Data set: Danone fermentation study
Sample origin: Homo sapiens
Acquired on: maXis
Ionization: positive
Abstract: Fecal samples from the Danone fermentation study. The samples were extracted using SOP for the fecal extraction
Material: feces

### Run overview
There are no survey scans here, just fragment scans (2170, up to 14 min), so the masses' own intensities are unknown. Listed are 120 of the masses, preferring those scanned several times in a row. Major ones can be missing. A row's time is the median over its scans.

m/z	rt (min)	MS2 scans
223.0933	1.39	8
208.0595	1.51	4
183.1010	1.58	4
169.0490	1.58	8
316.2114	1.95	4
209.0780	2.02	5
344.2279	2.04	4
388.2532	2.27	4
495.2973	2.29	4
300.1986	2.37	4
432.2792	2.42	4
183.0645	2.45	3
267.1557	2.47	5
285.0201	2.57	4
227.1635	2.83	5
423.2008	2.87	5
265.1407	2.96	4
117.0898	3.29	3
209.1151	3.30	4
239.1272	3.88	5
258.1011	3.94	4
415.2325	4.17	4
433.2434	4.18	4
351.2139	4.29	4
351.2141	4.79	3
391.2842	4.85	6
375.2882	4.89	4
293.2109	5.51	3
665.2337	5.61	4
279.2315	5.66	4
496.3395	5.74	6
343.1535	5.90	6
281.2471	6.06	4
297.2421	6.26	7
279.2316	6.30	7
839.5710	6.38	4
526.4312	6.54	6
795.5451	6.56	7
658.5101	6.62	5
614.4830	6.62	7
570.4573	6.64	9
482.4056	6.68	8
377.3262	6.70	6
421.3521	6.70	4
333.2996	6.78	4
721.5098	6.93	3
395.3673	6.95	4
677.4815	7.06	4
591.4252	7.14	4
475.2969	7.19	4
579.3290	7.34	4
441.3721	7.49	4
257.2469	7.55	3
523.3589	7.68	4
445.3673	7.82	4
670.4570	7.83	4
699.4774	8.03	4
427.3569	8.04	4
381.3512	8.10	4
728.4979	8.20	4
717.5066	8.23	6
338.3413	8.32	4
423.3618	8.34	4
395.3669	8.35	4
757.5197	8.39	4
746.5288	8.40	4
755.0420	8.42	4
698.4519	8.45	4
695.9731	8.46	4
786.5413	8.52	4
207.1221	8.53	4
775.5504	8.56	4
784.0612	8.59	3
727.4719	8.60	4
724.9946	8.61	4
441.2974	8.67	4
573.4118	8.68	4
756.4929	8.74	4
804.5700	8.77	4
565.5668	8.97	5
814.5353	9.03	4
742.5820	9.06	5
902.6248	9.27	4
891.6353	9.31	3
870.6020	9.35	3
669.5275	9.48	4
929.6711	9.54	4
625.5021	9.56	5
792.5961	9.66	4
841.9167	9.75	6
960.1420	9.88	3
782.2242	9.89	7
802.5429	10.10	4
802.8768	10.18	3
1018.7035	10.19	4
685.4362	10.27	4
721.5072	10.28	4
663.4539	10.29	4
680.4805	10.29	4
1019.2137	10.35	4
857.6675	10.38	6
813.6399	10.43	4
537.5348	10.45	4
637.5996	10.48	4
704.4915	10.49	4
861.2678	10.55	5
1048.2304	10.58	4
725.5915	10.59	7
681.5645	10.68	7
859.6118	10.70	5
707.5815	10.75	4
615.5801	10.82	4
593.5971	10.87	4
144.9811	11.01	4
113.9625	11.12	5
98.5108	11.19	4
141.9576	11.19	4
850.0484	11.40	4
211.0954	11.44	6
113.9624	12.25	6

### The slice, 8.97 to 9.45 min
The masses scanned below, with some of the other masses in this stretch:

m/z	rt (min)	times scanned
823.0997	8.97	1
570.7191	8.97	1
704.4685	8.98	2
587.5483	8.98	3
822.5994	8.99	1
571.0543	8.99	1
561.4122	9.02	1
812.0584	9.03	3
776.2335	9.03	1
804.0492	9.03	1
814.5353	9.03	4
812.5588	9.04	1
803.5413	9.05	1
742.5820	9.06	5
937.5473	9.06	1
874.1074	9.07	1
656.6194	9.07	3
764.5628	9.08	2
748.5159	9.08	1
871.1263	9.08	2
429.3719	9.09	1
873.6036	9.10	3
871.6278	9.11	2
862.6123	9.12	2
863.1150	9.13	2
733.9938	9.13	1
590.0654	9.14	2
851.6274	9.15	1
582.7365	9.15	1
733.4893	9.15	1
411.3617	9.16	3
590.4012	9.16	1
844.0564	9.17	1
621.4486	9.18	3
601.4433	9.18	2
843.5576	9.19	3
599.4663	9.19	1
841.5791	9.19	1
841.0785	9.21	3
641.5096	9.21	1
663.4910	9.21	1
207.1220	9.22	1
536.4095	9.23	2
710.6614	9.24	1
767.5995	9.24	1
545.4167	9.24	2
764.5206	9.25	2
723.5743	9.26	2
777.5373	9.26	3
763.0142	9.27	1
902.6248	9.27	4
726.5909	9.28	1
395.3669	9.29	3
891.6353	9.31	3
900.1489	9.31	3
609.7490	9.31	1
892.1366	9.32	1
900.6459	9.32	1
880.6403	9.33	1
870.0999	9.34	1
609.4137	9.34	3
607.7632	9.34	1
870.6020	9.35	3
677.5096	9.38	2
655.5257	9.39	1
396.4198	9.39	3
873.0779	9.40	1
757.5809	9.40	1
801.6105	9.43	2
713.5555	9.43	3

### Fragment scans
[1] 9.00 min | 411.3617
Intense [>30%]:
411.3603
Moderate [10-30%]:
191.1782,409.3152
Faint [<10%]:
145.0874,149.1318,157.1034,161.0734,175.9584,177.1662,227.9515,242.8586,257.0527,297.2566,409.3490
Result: Tentative composition C29H47O+.

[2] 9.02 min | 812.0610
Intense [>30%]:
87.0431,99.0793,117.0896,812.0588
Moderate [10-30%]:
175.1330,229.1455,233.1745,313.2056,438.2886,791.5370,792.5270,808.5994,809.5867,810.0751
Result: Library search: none. Formula: undetermined. Low-mass fragments fit 87.0431 C4H7O2+.

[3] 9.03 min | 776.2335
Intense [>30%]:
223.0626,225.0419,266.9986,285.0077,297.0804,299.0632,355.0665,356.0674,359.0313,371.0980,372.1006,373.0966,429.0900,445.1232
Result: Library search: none. Formula: undetermined.

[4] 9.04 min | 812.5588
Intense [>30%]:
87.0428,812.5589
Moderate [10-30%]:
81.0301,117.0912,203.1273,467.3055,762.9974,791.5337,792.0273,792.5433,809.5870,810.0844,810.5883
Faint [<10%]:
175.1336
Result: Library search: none. Formula: undetermined. Low-mass fragments fit 117.0912 C6H13O2+, 87.0428 C4H7O2+.

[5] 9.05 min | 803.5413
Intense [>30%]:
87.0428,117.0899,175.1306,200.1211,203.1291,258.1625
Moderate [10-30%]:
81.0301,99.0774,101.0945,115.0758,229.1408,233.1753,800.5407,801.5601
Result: Tentative composition C48H76NaO8+. This scan alone may not settle the call.
Assigned peaks:
  m/z 233.1753 C12H25O4+
  m/z 117.0899 C6H13O2+
  m/z 115.0758 C6H11O2+
  m/z 101.0945 C6H13O+
  m/z 87.0428 C4H7O2+
  m/z 81.0301 C3H6NaO+

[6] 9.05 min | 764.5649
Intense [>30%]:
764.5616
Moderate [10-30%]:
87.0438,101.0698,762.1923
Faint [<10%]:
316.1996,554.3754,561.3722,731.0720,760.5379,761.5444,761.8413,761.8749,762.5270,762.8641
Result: Ion formula C42H79NNaO9+; adduct and structure open. This ion alone may not settle the call.

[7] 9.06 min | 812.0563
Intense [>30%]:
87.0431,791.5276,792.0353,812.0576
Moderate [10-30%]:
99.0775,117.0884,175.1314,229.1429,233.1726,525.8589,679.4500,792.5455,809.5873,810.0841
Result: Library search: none. Formula: undetermined. Low-mass fragments fit 87.0431 C4H7O2+.

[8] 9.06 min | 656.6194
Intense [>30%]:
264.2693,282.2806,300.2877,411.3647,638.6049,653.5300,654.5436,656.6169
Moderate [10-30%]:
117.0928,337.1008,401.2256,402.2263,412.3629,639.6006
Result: Tentative composition C40H82NO5+.

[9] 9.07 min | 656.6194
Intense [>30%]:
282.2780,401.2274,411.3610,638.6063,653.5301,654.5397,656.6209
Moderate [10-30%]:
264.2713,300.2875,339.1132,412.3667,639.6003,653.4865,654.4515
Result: Tentative composition C40H82NO5+. Much of the strong signal is not assigned to this ion.

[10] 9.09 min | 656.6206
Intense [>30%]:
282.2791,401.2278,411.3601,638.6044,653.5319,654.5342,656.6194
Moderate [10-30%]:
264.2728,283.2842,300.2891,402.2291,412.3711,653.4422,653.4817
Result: Tentative composition C40H82NO5+. Much of the strong signal is not assigned to this ion.

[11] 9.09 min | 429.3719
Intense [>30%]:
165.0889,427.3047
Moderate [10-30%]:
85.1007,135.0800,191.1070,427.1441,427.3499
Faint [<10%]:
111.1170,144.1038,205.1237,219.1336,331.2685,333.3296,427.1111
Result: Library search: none. Formula: undetermined. Low-mass fragments fit 111.1170 C8H15+, 85.1007 C6H13+.

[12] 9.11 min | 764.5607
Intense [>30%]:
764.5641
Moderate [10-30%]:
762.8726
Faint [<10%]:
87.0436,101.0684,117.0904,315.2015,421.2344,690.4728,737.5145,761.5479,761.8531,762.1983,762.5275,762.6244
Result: Ion formula C42H79NNaO9+; adduct and structure open. This ion alone may not settle the call.

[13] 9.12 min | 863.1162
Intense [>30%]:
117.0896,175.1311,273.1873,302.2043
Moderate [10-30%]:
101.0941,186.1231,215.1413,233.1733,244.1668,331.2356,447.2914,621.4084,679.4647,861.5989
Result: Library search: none. Formula: undetermined.

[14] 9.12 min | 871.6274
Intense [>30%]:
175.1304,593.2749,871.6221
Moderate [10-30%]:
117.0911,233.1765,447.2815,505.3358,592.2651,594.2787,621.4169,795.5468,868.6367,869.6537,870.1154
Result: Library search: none. Formula: undetermined. Low-mass fragments fit 117.0911 C6H13O2+.

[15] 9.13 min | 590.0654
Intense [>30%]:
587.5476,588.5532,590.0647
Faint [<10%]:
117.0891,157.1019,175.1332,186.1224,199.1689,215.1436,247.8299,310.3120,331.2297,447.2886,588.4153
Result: Reads as inorganic or metal-containing ion. This scan alone may not settle the call.

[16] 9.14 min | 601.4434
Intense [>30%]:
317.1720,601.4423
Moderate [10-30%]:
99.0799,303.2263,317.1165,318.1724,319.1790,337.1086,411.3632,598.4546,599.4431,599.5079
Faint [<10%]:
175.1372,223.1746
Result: Tentative composition C37H61O6+. This scan alone may not settle the call.
Assigned peaks:
  m/z 601.4423 C37H61O6+ precursor
  m/z 411.3632 C29H47O+ loss of C8H14O5
  m/z 317.1720 C19H25O4+
  m/z 99.0799 C6H11O+

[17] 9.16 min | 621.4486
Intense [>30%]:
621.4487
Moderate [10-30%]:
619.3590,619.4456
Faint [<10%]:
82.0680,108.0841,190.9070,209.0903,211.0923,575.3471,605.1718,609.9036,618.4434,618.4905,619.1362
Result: Tentative composition C38H62NaO5+. This ion alone may not settle the call.

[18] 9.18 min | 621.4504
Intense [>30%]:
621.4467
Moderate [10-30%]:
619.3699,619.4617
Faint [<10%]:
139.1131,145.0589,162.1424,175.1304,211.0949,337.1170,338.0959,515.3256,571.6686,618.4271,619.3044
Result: Tentative composition C38H62NaO5+. This ion alone may not settle the call.

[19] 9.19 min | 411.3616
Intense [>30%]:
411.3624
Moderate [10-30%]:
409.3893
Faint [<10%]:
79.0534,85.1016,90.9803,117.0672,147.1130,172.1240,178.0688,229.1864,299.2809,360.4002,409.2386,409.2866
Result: Tentative composition C29H47O+. This scan alone may not settle the call.

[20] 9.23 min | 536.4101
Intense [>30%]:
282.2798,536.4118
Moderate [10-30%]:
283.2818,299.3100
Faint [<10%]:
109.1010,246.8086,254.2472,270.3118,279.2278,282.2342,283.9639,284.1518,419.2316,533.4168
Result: Tentative composition C35H54NO3+. This scan alone may not settle the call.
Assigned peaks:
  m/z 536.4118 C35H54NO3+ precursor
  m/z 282.2798 C18H36NO+
  m/z 254.2472 C16H32NO+
  m/z 109.1010 C8H13+

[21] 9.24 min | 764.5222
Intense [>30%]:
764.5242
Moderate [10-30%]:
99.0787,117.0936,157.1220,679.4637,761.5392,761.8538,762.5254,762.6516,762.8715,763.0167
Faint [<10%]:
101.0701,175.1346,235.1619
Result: Tentative composition C43H75NO8P+. This scan alone may not settle the call.

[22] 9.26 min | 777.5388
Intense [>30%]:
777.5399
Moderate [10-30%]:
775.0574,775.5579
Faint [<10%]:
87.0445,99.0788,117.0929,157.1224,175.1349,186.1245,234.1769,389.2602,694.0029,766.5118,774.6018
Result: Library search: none. Formula: undetermined. Low-mass fragments fit 157.1224 C9H17O2+, 87.0445 C4H7O2+.

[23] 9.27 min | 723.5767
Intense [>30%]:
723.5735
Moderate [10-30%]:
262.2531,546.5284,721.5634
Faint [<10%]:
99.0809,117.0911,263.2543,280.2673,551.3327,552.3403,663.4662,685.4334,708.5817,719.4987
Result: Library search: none. Formula: undetermined. Low-mass fragments fit 117.0911 C6H13O2+, 99.0809 C6H11O+.

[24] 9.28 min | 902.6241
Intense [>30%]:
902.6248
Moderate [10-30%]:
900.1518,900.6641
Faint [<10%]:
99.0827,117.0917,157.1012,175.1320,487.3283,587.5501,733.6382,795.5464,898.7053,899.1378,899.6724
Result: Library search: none. Formula: undetermined. Low-mass fragments fit 157.1012 C12H13+, 117.0917 C6H13O2+.

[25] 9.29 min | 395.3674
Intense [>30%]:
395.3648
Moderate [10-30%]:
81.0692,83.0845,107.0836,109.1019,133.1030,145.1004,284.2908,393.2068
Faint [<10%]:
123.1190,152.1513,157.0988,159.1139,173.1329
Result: Tentative composition C29H47+.

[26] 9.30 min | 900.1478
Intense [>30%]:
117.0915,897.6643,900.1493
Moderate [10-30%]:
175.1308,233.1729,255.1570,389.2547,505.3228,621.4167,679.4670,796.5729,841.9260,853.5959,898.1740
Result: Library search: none. Formula: undetermined. Low-mass fragments fit 117.0915 C6H13O2+.

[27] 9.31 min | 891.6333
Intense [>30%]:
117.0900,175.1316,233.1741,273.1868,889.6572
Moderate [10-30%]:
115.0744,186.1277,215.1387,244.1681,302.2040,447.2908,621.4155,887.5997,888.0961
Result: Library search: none. Formula: undetermined.

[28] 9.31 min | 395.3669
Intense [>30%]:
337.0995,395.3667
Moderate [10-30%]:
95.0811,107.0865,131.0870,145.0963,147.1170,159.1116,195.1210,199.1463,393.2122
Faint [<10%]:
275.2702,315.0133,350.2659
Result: Ion formula C29H47+; adduct and structure open. This scan alone may not settle the call.

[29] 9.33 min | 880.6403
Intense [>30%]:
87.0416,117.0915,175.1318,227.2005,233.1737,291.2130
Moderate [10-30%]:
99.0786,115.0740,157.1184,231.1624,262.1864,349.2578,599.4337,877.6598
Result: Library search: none. Formula: undetermined. Low-mass fragments fit 117.0915 C6H13O2+.

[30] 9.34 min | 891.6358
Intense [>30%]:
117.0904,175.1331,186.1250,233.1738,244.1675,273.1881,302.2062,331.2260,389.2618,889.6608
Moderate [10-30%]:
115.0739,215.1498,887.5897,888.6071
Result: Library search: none. Formula: undetermined.

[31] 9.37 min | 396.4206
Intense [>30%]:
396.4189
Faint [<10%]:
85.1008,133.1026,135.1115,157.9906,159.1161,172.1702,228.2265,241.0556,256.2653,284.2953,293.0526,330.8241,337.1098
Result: Tentative composition C26H54NO+. This scan alone may not settle the call.

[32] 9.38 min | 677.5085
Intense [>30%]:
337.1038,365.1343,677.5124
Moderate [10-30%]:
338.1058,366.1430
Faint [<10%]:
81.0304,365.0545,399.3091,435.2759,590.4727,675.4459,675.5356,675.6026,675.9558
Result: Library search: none. Tentative formulas, best first: C37H74O8P+ 0.35.

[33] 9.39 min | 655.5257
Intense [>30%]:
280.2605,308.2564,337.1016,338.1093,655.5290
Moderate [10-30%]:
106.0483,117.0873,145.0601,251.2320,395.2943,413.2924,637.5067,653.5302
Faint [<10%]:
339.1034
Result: C37H71N2O7+; most likely C37H70N2O7 as [M+H]+. No structure assigned.

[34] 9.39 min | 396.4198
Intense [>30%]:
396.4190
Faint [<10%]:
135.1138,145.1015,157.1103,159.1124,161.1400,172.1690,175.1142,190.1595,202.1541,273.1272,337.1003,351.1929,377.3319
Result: Tentative composition C26H54NO+.

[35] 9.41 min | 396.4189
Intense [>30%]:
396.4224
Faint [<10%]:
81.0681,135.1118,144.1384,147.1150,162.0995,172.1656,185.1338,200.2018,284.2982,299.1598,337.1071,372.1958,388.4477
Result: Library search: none. Formula: undetermined. Low-mass fragments fit 144.1384 C8H18NO+, 135.1118 C5H15N2O2+.

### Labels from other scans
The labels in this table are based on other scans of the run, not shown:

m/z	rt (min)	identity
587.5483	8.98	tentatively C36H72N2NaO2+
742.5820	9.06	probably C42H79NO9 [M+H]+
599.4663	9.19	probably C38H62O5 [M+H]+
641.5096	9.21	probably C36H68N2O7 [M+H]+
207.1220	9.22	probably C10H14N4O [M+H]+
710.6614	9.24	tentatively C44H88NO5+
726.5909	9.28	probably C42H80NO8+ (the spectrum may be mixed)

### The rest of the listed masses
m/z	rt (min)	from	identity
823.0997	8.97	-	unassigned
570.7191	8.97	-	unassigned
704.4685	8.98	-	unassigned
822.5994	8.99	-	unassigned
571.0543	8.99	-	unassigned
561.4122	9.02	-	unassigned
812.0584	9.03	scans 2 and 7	unassigned
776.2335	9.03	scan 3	unassigned
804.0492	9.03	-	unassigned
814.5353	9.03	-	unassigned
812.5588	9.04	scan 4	unassigned
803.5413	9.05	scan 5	tentatively C48H76NaO8+
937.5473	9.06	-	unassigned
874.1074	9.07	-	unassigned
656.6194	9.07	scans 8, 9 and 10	tentatively C40H82NO5+
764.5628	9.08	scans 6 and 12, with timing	probably [M+Na]+ of the molecule that gives 742.5820 (C42H79NO9)
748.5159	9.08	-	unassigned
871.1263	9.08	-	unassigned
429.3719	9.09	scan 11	unassigned
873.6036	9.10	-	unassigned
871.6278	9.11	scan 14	unassigned
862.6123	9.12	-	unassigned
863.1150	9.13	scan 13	unassigned
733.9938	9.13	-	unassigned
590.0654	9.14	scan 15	probably an inorganic or metal-containing ion
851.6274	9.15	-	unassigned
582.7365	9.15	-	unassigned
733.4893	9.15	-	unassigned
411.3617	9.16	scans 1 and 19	tentatively C29H47O+
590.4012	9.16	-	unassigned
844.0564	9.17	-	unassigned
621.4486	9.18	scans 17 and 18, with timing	probably [M+Na]+ of the molecule that gives 599.4663 (C38H62O5)
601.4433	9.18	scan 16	tentatively C37H61O6+
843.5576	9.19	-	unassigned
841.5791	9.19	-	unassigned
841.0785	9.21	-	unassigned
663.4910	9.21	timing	probably [M+Na]+ of the molecule that gives 641.5096 (C36H68N2O7)
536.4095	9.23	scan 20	tentatively C35H54NO3+
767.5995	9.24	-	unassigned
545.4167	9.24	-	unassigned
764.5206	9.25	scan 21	tentatively C43H75NO8P+
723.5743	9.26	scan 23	unassigned
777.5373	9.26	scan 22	unassigned
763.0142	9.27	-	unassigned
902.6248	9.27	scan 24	unassigned
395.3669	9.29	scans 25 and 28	tentatively C29H47+
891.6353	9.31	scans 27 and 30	unassigned
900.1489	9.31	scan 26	unassigned
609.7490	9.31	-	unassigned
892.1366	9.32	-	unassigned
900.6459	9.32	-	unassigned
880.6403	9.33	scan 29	unassigned
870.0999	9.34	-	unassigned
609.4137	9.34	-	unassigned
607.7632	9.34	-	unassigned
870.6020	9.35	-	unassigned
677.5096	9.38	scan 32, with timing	probably [M+Na]+ of the molecule that gives 655.5257 (C37H70N2O7)
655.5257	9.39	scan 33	probably C37H70N2O7 [M+H]+
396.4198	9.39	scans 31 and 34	tentatively C26H54NO+
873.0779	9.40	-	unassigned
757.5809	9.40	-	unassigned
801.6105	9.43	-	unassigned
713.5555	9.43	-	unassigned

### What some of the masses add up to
- At 9.06 min, 2 masses probably come from one molecule, C42H79NO9: 742.5820 [M+H]+ and 764.5628 [M+Na]+.
- At 9.19 min, 2 masses probably come from one molecule, C38H62O5: 599.4663 [M+H]+ and 621.4486 [M+Na]+.
- At 9.21 min, 2 masses probably come from one molecule, C36H68N2O7: 641.5096 [M+H]+ and 663.4910 [M+Na]+.
- At 9.39 min, 2 masses probably come from one molecule, C37H70N2O7: 655.5257 [M+H]+ and 677.5096 [M+Na]+.